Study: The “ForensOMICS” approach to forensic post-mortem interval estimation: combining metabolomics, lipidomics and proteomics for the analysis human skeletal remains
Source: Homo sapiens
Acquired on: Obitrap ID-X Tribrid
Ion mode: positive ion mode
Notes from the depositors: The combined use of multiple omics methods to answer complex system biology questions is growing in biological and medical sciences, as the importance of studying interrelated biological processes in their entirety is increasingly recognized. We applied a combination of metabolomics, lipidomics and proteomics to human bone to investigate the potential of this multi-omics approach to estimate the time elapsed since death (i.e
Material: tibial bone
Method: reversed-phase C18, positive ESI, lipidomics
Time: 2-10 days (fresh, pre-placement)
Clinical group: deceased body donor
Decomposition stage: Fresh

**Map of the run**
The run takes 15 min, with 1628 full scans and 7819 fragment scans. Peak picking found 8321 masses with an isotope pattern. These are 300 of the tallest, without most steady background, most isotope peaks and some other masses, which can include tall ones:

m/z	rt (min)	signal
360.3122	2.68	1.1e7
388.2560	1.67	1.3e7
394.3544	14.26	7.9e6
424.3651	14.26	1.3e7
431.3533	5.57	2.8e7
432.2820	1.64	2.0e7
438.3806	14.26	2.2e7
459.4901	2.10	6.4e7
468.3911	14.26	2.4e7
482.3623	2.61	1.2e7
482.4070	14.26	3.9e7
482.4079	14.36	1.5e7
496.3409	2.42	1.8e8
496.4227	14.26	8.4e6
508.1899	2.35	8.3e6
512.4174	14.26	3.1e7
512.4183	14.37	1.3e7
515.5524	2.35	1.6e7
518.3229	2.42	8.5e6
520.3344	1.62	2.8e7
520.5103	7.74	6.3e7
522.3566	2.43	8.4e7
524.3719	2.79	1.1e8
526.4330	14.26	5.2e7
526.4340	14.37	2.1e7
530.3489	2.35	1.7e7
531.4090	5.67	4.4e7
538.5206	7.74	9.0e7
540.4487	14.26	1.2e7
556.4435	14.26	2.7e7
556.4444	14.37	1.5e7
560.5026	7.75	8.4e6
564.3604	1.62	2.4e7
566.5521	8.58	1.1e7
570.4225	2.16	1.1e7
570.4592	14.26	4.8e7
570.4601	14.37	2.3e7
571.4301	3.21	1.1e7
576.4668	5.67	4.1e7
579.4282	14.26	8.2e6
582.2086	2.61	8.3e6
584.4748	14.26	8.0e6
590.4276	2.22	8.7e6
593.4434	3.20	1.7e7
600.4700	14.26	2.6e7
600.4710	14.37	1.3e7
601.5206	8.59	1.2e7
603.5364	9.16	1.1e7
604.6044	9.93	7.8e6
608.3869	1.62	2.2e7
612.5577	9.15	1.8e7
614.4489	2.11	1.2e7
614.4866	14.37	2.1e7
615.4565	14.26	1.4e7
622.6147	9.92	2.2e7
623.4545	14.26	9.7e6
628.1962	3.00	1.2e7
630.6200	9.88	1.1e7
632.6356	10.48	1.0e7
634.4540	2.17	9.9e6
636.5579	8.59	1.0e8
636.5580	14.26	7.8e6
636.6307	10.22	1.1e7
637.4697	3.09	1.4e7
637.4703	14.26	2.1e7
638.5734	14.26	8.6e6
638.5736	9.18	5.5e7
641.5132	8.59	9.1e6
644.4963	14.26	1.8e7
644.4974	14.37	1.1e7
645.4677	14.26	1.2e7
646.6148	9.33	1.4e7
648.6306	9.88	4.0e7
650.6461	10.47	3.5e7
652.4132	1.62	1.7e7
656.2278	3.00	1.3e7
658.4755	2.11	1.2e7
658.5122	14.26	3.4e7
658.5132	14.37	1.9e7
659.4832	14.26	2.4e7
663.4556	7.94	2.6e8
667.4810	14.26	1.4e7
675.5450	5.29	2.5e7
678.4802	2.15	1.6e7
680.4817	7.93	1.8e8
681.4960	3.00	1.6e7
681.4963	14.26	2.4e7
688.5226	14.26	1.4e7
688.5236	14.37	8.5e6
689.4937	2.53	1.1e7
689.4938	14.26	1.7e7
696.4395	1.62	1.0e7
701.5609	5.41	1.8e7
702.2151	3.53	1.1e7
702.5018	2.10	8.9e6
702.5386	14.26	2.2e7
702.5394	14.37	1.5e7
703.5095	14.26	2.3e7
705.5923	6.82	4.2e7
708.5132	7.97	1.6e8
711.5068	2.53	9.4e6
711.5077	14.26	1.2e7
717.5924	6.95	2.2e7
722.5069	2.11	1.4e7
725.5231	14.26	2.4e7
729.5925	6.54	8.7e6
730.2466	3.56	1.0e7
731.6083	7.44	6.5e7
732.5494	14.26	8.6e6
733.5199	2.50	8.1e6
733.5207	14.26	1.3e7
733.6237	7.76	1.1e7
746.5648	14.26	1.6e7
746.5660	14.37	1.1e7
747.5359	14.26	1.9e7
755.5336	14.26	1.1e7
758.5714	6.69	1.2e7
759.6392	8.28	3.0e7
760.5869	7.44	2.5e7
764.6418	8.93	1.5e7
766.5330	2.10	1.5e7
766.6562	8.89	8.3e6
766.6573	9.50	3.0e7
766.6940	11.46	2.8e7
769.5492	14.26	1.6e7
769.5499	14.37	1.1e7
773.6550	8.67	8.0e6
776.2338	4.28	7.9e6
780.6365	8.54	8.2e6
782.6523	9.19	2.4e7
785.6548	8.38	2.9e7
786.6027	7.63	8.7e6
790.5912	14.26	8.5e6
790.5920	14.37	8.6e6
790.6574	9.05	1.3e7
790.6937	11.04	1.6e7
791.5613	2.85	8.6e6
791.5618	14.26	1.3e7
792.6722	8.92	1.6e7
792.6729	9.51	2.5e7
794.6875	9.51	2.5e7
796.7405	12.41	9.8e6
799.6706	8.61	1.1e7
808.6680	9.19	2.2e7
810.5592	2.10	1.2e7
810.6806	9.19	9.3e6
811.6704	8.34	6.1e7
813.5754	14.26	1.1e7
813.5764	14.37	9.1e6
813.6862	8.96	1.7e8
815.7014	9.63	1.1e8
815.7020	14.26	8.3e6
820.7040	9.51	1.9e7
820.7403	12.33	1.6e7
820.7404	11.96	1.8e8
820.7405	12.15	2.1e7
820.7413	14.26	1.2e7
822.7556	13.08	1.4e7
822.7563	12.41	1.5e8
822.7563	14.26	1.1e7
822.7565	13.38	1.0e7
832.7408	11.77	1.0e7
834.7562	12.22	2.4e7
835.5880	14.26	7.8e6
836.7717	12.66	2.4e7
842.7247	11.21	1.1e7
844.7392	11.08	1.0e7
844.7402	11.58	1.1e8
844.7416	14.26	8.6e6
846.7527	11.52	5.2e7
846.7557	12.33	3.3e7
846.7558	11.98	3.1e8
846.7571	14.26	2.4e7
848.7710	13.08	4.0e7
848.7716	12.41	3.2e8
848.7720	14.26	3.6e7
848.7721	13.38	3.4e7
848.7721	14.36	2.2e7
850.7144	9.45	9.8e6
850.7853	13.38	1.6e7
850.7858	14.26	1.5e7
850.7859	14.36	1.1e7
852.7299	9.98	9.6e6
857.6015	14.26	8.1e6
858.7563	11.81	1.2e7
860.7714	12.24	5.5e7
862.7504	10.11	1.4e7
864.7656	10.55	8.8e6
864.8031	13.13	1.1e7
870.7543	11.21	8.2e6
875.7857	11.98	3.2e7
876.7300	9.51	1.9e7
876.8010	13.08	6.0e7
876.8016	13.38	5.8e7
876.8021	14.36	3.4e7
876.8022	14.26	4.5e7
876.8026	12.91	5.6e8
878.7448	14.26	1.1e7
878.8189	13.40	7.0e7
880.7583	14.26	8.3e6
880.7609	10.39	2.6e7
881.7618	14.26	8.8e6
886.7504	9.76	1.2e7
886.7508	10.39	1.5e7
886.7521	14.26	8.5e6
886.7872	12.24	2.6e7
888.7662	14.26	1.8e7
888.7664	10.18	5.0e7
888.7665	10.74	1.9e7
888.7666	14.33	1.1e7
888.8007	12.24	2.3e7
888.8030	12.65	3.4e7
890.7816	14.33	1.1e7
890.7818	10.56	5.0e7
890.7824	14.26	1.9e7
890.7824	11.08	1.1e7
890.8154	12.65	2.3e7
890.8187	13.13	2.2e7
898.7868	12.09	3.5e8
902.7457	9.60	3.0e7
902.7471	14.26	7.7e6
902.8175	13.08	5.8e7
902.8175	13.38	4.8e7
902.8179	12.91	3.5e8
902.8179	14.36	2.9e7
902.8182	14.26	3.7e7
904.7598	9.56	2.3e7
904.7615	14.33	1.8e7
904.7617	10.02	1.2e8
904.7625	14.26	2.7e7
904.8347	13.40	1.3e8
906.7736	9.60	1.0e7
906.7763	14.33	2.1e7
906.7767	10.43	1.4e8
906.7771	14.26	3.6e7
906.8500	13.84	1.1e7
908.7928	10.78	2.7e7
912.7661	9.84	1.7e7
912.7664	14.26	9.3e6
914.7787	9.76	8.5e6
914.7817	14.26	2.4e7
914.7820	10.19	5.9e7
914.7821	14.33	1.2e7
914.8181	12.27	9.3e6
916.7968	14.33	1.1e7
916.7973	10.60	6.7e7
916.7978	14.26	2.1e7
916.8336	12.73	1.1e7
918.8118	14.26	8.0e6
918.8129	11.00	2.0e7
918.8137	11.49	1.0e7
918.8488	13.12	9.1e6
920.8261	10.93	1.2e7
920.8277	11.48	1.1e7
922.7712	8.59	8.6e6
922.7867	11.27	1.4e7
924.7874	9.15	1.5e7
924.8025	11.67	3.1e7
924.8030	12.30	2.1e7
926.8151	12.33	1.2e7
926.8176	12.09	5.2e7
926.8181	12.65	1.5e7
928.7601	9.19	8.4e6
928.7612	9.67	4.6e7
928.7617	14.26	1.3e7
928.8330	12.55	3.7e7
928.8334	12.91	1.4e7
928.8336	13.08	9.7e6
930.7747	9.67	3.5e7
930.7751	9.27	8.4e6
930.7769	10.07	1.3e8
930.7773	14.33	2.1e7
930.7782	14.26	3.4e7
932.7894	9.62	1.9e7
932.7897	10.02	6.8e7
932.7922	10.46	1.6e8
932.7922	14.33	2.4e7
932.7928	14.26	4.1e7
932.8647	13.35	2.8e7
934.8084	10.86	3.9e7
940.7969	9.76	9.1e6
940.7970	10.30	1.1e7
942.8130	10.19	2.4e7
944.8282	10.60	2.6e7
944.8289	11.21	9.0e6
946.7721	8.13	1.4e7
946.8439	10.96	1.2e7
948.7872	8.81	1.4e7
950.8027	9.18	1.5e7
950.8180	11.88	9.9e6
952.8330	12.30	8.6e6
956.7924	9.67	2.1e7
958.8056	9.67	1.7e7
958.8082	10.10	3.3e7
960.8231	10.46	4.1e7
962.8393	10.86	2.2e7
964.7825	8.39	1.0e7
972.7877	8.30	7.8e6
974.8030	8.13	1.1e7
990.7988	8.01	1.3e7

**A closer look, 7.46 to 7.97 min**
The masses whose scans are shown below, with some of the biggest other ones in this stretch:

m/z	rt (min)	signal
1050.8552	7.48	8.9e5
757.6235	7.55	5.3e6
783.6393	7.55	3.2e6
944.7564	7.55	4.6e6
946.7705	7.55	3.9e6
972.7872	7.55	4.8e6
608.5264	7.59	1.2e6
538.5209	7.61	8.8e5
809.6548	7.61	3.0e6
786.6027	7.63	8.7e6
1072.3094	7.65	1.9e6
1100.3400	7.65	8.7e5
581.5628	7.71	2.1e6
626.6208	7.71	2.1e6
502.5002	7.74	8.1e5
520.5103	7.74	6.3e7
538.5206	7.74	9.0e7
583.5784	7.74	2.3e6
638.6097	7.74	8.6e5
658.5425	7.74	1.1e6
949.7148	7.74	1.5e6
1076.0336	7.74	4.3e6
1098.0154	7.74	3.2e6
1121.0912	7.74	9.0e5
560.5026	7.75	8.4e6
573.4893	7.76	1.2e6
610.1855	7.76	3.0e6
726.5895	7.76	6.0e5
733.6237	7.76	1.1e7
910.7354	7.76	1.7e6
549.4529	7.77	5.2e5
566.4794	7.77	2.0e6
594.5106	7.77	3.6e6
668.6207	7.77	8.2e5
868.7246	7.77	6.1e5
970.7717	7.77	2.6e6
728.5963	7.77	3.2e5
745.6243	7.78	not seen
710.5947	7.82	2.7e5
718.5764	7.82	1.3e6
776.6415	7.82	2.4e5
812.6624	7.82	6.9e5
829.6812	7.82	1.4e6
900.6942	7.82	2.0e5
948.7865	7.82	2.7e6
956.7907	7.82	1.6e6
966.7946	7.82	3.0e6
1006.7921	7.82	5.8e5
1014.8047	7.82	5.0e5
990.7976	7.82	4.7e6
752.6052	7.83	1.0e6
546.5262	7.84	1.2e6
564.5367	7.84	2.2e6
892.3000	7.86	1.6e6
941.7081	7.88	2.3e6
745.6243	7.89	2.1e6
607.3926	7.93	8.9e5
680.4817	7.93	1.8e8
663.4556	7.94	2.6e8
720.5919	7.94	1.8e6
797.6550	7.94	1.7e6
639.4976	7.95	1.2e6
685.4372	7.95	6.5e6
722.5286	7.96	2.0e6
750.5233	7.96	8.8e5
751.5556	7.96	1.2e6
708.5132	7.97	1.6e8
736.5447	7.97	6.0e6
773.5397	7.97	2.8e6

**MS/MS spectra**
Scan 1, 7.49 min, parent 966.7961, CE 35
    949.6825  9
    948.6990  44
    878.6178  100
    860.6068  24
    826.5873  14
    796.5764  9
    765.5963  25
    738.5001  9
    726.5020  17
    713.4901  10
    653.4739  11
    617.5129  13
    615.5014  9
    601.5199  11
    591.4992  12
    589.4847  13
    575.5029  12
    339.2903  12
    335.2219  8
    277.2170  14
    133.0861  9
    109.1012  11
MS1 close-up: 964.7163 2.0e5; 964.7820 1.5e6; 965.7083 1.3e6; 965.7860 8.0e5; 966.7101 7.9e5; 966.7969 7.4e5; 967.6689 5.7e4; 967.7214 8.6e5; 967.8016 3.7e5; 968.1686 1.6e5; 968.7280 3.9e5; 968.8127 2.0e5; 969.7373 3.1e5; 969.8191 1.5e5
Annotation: Fragments with one fitting formula: 109.1012 C8H13+. The spectrum may be mixed.

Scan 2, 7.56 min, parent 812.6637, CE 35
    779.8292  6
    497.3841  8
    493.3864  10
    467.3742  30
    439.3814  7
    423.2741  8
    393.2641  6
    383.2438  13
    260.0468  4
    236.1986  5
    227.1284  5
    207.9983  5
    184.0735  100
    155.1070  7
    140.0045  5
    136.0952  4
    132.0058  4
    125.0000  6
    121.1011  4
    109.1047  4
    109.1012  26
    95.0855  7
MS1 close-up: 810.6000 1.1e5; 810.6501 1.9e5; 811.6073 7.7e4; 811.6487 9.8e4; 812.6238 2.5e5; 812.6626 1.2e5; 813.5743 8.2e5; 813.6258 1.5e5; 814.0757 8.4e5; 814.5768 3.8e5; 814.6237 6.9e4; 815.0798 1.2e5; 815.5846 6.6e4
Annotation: Fragments with one fitting formula: 155.1070 C9H15O2+, 109.1012 C8H13+, 95.0855 C7H11+. The spectrum may be mixed.

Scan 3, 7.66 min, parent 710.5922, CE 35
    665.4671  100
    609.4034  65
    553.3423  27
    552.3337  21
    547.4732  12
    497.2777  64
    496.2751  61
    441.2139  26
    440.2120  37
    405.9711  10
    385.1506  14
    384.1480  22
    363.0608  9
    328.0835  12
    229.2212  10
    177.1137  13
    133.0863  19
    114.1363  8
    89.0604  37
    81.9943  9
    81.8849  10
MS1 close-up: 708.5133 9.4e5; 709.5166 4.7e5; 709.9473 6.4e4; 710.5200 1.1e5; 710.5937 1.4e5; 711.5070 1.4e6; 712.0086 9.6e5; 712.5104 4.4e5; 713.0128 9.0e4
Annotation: Tentative composition C42H80NO7+. A better scan would help confirm this. Some main peaks are unassigned, so the spectrum may be mixed. The spectrum may be mixed.

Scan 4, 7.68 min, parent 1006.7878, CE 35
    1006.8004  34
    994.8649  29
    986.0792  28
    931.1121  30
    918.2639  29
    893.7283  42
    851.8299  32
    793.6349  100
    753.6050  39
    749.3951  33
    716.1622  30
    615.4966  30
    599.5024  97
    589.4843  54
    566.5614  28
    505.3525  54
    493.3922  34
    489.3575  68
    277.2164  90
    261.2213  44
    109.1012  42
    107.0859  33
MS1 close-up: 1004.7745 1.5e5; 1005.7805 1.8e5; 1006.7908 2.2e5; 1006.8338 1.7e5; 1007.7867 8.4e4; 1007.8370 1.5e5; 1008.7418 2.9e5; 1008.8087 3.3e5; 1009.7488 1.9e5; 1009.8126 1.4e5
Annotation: Fragments with one fitting formula: 109.1012 C8H13+, 107.0859 C8H11+.

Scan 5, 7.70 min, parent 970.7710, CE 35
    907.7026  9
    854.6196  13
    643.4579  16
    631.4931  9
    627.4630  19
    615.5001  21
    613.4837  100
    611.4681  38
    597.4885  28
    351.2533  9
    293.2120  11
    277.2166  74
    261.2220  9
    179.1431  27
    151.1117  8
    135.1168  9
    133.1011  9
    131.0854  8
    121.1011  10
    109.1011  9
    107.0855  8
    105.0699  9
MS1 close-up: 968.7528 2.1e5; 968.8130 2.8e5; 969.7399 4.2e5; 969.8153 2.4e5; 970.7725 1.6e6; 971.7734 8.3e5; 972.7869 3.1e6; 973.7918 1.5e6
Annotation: Tentative composition C59H104NO9+.
Peak formulas, by exact mass:
105.0699: C8H9+
107.0855: C8H11+
109.1011: C8H13+
121.1011: C9H13+
131.0854: C10H11+
135.1168: C10H15+
151.1117: C10H15O+
179.1431: C12H19O+
261.2220: C18H29O+
277.2166: C18H29O2+
293.2120: C18H29O3+
351.2533: C21H35O4+
597.4885: C39H65O4+
611.4681: C39H63O5+
613.4837: C39H65O5+
615.5001: C39H67O5+
627.4630: C39H63O6+
631.4931: C39H67O6+
643.4579: C39H63O7+
907.7026: C57H95O8+

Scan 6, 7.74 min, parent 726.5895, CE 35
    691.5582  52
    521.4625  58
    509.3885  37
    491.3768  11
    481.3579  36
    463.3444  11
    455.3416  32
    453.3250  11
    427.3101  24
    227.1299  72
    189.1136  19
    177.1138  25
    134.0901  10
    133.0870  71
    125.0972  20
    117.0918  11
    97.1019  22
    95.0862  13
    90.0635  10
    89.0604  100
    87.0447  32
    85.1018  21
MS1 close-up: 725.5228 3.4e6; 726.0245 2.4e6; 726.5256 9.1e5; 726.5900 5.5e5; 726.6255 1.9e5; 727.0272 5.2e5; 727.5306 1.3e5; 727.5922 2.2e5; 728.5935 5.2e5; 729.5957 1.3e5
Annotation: Tentative composition C42H80NO8+. The spectrum may be mixed.

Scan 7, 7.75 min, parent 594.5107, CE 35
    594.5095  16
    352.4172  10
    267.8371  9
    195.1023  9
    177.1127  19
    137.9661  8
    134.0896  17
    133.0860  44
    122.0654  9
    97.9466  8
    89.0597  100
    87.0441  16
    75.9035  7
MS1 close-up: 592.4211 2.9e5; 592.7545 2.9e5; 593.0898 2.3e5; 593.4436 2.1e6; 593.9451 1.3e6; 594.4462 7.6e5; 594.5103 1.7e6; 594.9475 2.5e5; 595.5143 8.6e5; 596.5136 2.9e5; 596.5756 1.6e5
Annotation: Fragments with one fitting formula: 89.0597 C4H9O2+, 87.0441 C4H7O2+. The spectrum may be mixed.

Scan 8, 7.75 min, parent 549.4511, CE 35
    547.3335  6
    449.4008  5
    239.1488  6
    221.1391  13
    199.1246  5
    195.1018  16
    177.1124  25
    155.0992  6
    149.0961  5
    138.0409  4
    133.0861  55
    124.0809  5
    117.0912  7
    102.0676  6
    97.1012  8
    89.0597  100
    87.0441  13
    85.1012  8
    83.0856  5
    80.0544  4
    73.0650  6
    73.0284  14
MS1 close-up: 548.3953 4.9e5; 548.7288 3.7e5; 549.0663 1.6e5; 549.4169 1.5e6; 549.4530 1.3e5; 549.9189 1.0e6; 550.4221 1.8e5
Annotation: Tentative composition C34H61O5+. This ion alone may not settle the call. The spectrum may be mixed.
Peak formulas, by exact mass:
73.0284: C3H5O2+
73.0650: C4H9O+
83.0856: C6H11+
85.1012: C6H13+
87.0441: C4H7O2+
97.1012: C7H13+
117.0912: C6H13O2+
149.0961: C10H13O+
195.1018: C11H15O3+
449.4008: C29H53O3+

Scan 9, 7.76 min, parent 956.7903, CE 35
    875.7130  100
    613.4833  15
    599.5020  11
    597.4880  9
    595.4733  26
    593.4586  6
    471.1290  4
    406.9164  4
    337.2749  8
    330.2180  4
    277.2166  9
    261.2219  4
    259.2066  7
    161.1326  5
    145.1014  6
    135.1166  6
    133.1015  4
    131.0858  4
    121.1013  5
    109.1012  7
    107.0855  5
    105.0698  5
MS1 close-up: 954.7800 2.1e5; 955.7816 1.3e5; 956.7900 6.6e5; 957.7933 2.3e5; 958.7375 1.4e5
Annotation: Fragments with one fitting formula: 145.1014 C11H13+, 135.1166 C10H15+, 121.1013 C9H13+, 109.1012 C8H13+, 107.0855 C8H11+, 105.0698 C8H9+.

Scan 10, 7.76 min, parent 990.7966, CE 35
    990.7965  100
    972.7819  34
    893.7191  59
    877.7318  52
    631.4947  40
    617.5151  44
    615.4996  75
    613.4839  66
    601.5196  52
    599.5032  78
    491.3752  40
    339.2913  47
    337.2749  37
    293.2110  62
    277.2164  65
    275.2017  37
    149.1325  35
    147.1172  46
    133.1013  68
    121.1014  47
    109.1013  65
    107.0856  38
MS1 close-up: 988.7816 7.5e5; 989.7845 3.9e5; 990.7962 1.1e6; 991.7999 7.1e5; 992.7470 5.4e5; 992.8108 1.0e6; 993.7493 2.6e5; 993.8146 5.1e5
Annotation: Losses from the precursor: H2O to 972.7819. Fragments with one fitting formula: 149.1325 C11H17+, 147.1172 C11H15+, 121.1014 C9H13+, 109.1013 C8H13+, 107.0856 C8H11+.

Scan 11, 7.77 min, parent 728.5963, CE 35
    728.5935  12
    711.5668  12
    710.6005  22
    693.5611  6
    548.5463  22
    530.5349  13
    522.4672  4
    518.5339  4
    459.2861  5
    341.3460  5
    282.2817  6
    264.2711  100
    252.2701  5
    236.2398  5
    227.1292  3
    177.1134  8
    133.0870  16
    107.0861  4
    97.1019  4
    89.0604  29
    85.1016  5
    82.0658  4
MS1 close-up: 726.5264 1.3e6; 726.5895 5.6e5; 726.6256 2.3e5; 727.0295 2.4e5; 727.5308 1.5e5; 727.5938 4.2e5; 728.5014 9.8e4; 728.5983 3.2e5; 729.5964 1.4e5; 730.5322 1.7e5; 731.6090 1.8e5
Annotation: Tentative composition C42H83NO6P+. This ion alone may not settle the call.

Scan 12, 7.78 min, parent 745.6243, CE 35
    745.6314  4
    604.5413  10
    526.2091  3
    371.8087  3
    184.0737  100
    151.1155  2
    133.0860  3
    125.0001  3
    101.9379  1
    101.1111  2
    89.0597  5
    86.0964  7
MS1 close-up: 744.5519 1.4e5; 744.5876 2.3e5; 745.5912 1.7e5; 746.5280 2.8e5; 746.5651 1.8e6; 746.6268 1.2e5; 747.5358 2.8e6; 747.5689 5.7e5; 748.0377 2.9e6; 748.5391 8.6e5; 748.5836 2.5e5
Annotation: Fragments are those of a sphingomyelin. Mass fits SM 37:1;O2, C42H85N2O6P, as [M+H]+.
Peak formulas, by exact mass:
86.0964: C5H12N+
184.0737: C5H15NO4P+
604.5413: C35H75NO4P+

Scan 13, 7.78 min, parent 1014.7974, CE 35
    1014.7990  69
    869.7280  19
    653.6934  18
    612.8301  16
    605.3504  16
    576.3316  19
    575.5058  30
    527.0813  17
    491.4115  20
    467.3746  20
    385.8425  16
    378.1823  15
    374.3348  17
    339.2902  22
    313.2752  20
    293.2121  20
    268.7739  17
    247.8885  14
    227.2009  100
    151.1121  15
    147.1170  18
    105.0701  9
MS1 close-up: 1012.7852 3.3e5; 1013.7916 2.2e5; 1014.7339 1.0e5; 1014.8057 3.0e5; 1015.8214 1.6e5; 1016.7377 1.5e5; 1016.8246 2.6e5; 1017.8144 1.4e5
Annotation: Fragments with one fitting formula: 151.1121 C10H15O+, 147.1170 C11H15+, 105.0701 C8H9+.

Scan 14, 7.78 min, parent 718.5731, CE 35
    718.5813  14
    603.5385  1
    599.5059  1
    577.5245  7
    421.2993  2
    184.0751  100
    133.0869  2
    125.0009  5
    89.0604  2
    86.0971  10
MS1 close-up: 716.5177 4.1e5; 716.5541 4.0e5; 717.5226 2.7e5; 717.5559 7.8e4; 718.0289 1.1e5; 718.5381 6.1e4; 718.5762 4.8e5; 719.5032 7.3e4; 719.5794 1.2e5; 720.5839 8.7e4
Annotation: Likely formula C40H80NO7P ([M+H]+, ion C40H81NO7P+). Likely class: Glycerophospholipids.
Peak formulas, by exact mass:
86.0971: C5H12N+
184.0751: C12H10NO+
718.5813: C40H81NO7P+ (precursor)

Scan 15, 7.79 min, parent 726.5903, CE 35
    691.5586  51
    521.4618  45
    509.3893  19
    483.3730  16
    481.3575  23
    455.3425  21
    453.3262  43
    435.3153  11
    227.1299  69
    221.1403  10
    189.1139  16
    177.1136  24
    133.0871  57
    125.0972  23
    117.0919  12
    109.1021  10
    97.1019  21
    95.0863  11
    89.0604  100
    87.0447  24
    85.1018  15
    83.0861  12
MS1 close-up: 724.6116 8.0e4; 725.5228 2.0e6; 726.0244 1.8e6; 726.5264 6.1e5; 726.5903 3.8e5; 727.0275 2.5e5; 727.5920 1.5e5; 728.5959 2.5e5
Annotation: Tentative composition C42H80NO8+. The spectrum may be mixed.

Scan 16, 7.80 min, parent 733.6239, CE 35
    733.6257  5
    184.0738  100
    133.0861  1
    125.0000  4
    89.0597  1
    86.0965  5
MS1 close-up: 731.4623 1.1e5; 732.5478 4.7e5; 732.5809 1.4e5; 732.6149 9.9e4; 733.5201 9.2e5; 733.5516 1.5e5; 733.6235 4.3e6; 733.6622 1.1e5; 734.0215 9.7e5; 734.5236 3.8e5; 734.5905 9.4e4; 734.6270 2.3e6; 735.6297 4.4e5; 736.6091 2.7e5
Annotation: [M+H]+ of SM 36:0;O2, C41H85N2O6P (rule-based lipid annotation).
Peak formulas, by exact mass:
86.0965: C5H12N+
184.0738: C5H15NO4P+
733.6257: C41H86N2O6P+ (precursor)

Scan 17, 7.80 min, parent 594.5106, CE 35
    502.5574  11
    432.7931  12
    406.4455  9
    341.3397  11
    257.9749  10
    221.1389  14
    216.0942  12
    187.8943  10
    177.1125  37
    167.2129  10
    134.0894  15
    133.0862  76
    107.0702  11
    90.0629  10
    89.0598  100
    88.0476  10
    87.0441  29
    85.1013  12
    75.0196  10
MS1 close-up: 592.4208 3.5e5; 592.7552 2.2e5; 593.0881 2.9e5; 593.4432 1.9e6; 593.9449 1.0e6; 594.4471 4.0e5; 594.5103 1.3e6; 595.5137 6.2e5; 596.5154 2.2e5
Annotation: Fragments with one fitting formula: 107.0702 C4H11O3+, 89.0598 C4H9O2+, 87.0441 C4H7O2+, 85.1013 C6H13+. The spectrum may be mixed.

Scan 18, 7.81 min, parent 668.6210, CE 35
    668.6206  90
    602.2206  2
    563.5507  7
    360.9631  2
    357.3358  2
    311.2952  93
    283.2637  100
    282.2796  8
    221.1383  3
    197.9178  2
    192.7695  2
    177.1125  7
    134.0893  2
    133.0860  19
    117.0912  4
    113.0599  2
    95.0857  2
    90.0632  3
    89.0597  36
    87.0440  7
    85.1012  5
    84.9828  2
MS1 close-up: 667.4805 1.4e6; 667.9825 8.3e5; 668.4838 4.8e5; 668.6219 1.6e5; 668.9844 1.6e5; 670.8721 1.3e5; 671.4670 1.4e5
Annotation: Tentative composition C41H82NO5+. A better scan would help confirm this. The spectrum may be mixed.
Peak formulas, by exact mass:
85.1012: C6H13+
87.0440: C4H7O2+
117.0912: C6H13O2+
282.2796: C18H36NO+
283.2637: C18H35O2+
311.2952: C20H39O2+
668.6206: C41H82NO5+ (precursor)

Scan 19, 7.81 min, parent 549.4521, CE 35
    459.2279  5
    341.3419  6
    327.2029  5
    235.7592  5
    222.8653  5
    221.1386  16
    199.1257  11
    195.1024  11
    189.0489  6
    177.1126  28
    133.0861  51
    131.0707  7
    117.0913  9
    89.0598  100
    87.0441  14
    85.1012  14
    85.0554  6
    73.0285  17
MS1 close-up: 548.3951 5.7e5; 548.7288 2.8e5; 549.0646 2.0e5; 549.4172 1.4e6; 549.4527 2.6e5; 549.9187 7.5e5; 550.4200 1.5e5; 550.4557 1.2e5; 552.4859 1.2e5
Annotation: Tentative composition C34H61O5+. This ion alone may not settle the call. The spectrum may be mixed.
Peak formulas, by exact mass:
73.0285: C3H5O2+
85.1012: C6H13+
87.0441: C4H7O2+
117.0913: C6H13O2+
131.0707: C6H11O3+
195.1024: C11H15O3+
341.3419: C22H45O2+

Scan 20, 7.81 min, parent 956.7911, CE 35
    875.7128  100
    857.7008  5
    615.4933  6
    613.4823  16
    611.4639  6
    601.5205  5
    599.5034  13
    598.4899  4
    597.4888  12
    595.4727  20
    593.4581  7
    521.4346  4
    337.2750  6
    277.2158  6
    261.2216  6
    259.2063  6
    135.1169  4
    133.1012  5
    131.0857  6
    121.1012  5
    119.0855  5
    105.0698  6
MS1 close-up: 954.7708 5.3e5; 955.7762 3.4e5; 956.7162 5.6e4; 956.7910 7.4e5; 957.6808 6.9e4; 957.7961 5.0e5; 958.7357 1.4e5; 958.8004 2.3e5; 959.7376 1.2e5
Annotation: Fragments with one fitting formula: 131.0857 C10H11+, 121.1012 C9H13+, 119.0855 C9H11+, 105.0698 C8H9+.

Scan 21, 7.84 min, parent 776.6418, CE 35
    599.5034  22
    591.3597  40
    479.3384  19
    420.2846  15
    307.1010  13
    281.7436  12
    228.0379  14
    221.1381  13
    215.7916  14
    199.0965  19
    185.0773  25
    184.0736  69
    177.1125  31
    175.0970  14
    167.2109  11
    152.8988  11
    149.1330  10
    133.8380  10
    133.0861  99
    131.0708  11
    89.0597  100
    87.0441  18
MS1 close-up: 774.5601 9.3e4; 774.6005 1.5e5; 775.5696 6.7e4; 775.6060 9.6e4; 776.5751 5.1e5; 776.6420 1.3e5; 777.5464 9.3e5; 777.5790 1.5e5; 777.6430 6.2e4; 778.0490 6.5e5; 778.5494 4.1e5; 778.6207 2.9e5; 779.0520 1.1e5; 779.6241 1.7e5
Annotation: Fragments with one fitting formula: 149.1330 C11H17+, 131.0708 C6H11O3+, 89.0597 C4H9O2+, 87.0441 C4H7O2+. The spectrum may be mixed.

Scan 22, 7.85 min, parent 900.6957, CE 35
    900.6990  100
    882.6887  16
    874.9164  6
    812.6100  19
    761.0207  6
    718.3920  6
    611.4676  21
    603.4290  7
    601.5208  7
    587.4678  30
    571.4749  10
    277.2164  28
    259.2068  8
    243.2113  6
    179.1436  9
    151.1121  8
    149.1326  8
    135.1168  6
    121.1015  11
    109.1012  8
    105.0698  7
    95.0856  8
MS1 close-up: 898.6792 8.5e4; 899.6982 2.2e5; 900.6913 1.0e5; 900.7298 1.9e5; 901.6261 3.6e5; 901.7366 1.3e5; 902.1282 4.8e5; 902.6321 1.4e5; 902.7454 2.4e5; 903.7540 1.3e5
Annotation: Fragments with one fitting formula: 151.1121 C10H15O+, 149.1326 C11H17+, 135.1168 C10H15+, 121.1015 C9H13+, 109.1012 C8H13+, 105.0698 C8H9+, 95.0856 C7H11+. The spectrum may be mixed.

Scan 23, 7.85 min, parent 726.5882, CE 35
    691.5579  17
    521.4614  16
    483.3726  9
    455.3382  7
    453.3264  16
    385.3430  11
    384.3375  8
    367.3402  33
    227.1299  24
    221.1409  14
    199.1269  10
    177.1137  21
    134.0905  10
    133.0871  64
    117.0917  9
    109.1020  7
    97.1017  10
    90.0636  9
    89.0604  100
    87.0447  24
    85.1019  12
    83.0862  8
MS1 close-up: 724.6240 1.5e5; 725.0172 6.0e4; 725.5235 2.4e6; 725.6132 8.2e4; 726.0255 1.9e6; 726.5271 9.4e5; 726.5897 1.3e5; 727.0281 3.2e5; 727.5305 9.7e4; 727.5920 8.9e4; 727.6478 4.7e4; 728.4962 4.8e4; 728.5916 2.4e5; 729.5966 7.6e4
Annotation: Fragments with one fitting formula: 117.0917 C6H13O2+, 97.1017 C7H13+, 89.0604 C4H9O2+, 87.0447 C4H7O2+, 85.1019 C6H13+, 83.0862 C6H11+. The spectrum may be mixed.

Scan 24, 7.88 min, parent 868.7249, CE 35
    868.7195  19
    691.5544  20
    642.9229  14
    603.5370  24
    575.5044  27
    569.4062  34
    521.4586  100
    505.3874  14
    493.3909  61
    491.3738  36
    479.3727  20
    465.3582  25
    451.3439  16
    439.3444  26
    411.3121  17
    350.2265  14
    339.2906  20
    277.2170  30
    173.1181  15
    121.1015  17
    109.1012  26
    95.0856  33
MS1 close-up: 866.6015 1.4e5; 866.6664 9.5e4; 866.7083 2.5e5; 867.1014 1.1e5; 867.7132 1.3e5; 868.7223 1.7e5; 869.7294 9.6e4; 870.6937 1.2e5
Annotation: Fragments with one fitting formula: 121.1015 C9H13+, 109.1012 C8H13+, 95.0856 C7H11+.

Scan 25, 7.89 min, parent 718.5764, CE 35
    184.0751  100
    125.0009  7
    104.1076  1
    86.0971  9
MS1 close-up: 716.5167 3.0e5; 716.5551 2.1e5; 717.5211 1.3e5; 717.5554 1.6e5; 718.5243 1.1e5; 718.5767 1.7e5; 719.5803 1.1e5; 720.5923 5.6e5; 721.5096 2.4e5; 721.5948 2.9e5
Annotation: Likely formula C40H80NO7P ([M+H]+, ion C40H81NO7P+). Likely class: Glycerophospholipids.
Peak formulas, by exact mass:
86.0971: C5H12N+
125.0009: C2H6O4P+
184.0751: C12H10NO+

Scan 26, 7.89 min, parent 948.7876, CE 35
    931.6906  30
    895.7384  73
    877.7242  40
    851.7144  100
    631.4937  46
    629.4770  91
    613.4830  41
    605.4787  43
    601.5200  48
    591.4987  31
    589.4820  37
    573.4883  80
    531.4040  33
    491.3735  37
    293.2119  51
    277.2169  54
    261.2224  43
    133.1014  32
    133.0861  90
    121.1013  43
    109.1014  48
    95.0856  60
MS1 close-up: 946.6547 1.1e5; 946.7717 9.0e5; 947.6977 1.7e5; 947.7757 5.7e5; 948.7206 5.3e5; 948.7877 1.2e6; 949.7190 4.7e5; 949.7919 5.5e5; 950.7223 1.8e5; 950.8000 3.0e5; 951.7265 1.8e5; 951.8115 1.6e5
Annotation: Fragments with one fitting formula: 121.1013 C9H13+, 109.1014 C8H13+, 95.0856 C7H11+.

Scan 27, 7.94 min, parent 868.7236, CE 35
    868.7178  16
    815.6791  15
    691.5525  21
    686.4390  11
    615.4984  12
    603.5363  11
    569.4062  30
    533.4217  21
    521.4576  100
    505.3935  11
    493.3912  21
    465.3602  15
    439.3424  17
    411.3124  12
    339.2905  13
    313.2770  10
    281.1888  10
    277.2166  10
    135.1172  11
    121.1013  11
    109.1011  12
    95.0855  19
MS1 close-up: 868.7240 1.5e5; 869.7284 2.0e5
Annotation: Fragments with one fitting formula: 135.1172 C10H15+, 121.1013 C9H13+, 109.1011 C8H13+, 95.0855 C7H11+.

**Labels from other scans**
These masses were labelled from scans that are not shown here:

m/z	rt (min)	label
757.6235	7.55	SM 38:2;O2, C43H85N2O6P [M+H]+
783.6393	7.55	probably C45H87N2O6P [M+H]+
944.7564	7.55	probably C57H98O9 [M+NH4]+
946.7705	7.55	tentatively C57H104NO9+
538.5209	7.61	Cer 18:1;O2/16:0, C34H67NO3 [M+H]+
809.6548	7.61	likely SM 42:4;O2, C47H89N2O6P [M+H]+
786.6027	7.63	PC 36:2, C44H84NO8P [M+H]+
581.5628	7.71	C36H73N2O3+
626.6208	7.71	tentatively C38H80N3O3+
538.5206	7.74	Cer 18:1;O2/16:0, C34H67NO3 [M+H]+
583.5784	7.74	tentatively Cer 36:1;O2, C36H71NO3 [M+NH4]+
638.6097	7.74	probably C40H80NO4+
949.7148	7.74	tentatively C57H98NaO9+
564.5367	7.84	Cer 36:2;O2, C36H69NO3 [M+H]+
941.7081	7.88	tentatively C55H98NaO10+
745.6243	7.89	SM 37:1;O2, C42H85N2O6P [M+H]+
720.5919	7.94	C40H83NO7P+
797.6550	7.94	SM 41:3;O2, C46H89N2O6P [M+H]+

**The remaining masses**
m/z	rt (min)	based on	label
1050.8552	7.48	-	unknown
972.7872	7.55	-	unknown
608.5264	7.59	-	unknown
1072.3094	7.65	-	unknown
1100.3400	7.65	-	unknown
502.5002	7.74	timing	probably [M+H-2H2O]+ of the molecule that gives 538.5206 (Cer 18:1;O2/16:0)
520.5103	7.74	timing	probably [M+H-H2O]+ of the molecule that gives 538.5206 (Cer 18:1;O2/16:0)
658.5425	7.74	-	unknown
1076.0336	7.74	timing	probably [2M+H]+ of the molecule that gives 538.5206 (Cer 18:1;O2/16:0)
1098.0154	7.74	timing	probably [2M+Na]+ of the molecule that gives 538.5206 (Cer 18:1;O2/16:0)
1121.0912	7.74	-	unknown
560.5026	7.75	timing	probably [M+Na]+ of the molecule that gives 538.5206 (Cer 18:1;O2/16:0)
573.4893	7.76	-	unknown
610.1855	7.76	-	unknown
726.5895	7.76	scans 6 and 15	tentatively C42H80NO8+ (the spectrum may be mixed)
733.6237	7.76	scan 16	SM 36:0;O2, C41H85N2O6P [M+H]+
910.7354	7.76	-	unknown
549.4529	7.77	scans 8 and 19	tentatively C34H61O5+ (the spectrum may be mixed)
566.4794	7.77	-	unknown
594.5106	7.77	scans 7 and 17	unknown
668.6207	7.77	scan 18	tentatively C41H82NO5+ (the spectrum may be mixed)
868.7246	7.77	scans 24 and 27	unknown
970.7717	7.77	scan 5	tentatively C59H104NO9+
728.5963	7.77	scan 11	tentatively C42H83NO6P+
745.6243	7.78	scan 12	SM 37:1;O2, C42H85N2O6P [M+H]+ (not in the survey scan, so doubtful)
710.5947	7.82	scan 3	tentatively C42H80NO7+ (the spectrum may be mixed)
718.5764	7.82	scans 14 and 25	probably C40H80NO7P [M+H]+
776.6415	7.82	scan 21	unknown
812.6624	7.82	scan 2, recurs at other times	unknown (perhaps background, or a peak's tail)
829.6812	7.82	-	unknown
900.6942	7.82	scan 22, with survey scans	probably an isotope peak of 899.6973
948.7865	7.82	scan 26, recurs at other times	unknown (perhaps background, or a peak's tail)
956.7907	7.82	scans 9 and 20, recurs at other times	unknown (perhaps background, or a peak's tail)
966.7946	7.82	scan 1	unknown
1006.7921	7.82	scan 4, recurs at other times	unknown (perhaps background, or a peak's tail)
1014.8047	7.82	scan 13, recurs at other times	unknown (perhaps background, or a peak's tail)
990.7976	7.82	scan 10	unknown
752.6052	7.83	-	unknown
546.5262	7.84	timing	probably [M+H-H2O]+ of the molecule that gives 564.5367 (Cer 36:2;O2)
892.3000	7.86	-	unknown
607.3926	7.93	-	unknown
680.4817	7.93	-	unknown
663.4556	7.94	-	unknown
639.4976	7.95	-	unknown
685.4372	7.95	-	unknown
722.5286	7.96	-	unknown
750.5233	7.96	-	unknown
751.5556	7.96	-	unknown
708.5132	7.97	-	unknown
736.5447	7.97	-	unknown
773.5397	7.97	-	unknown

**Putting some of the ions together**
- At 7.74 min, 6 masses probably come from one molecule, Cer 18:1;O2/16:0 (C34H67NO3): 538.5206 [M+H]+, 560.5026 [M+Na]+, 520.5103 [M+H-H2O]+, 502.5002 [M+H-2H2O]+, 1076.0336 [2M+H]+ and 1098.0154 [2M+Na]+.
- At 7.84 min, 2 masses probably come from one molecule, Cer 36:2;O2 (C36H69NO3): 564.5367 [M+H]+ and 546.5262 [M+H-H2O]+.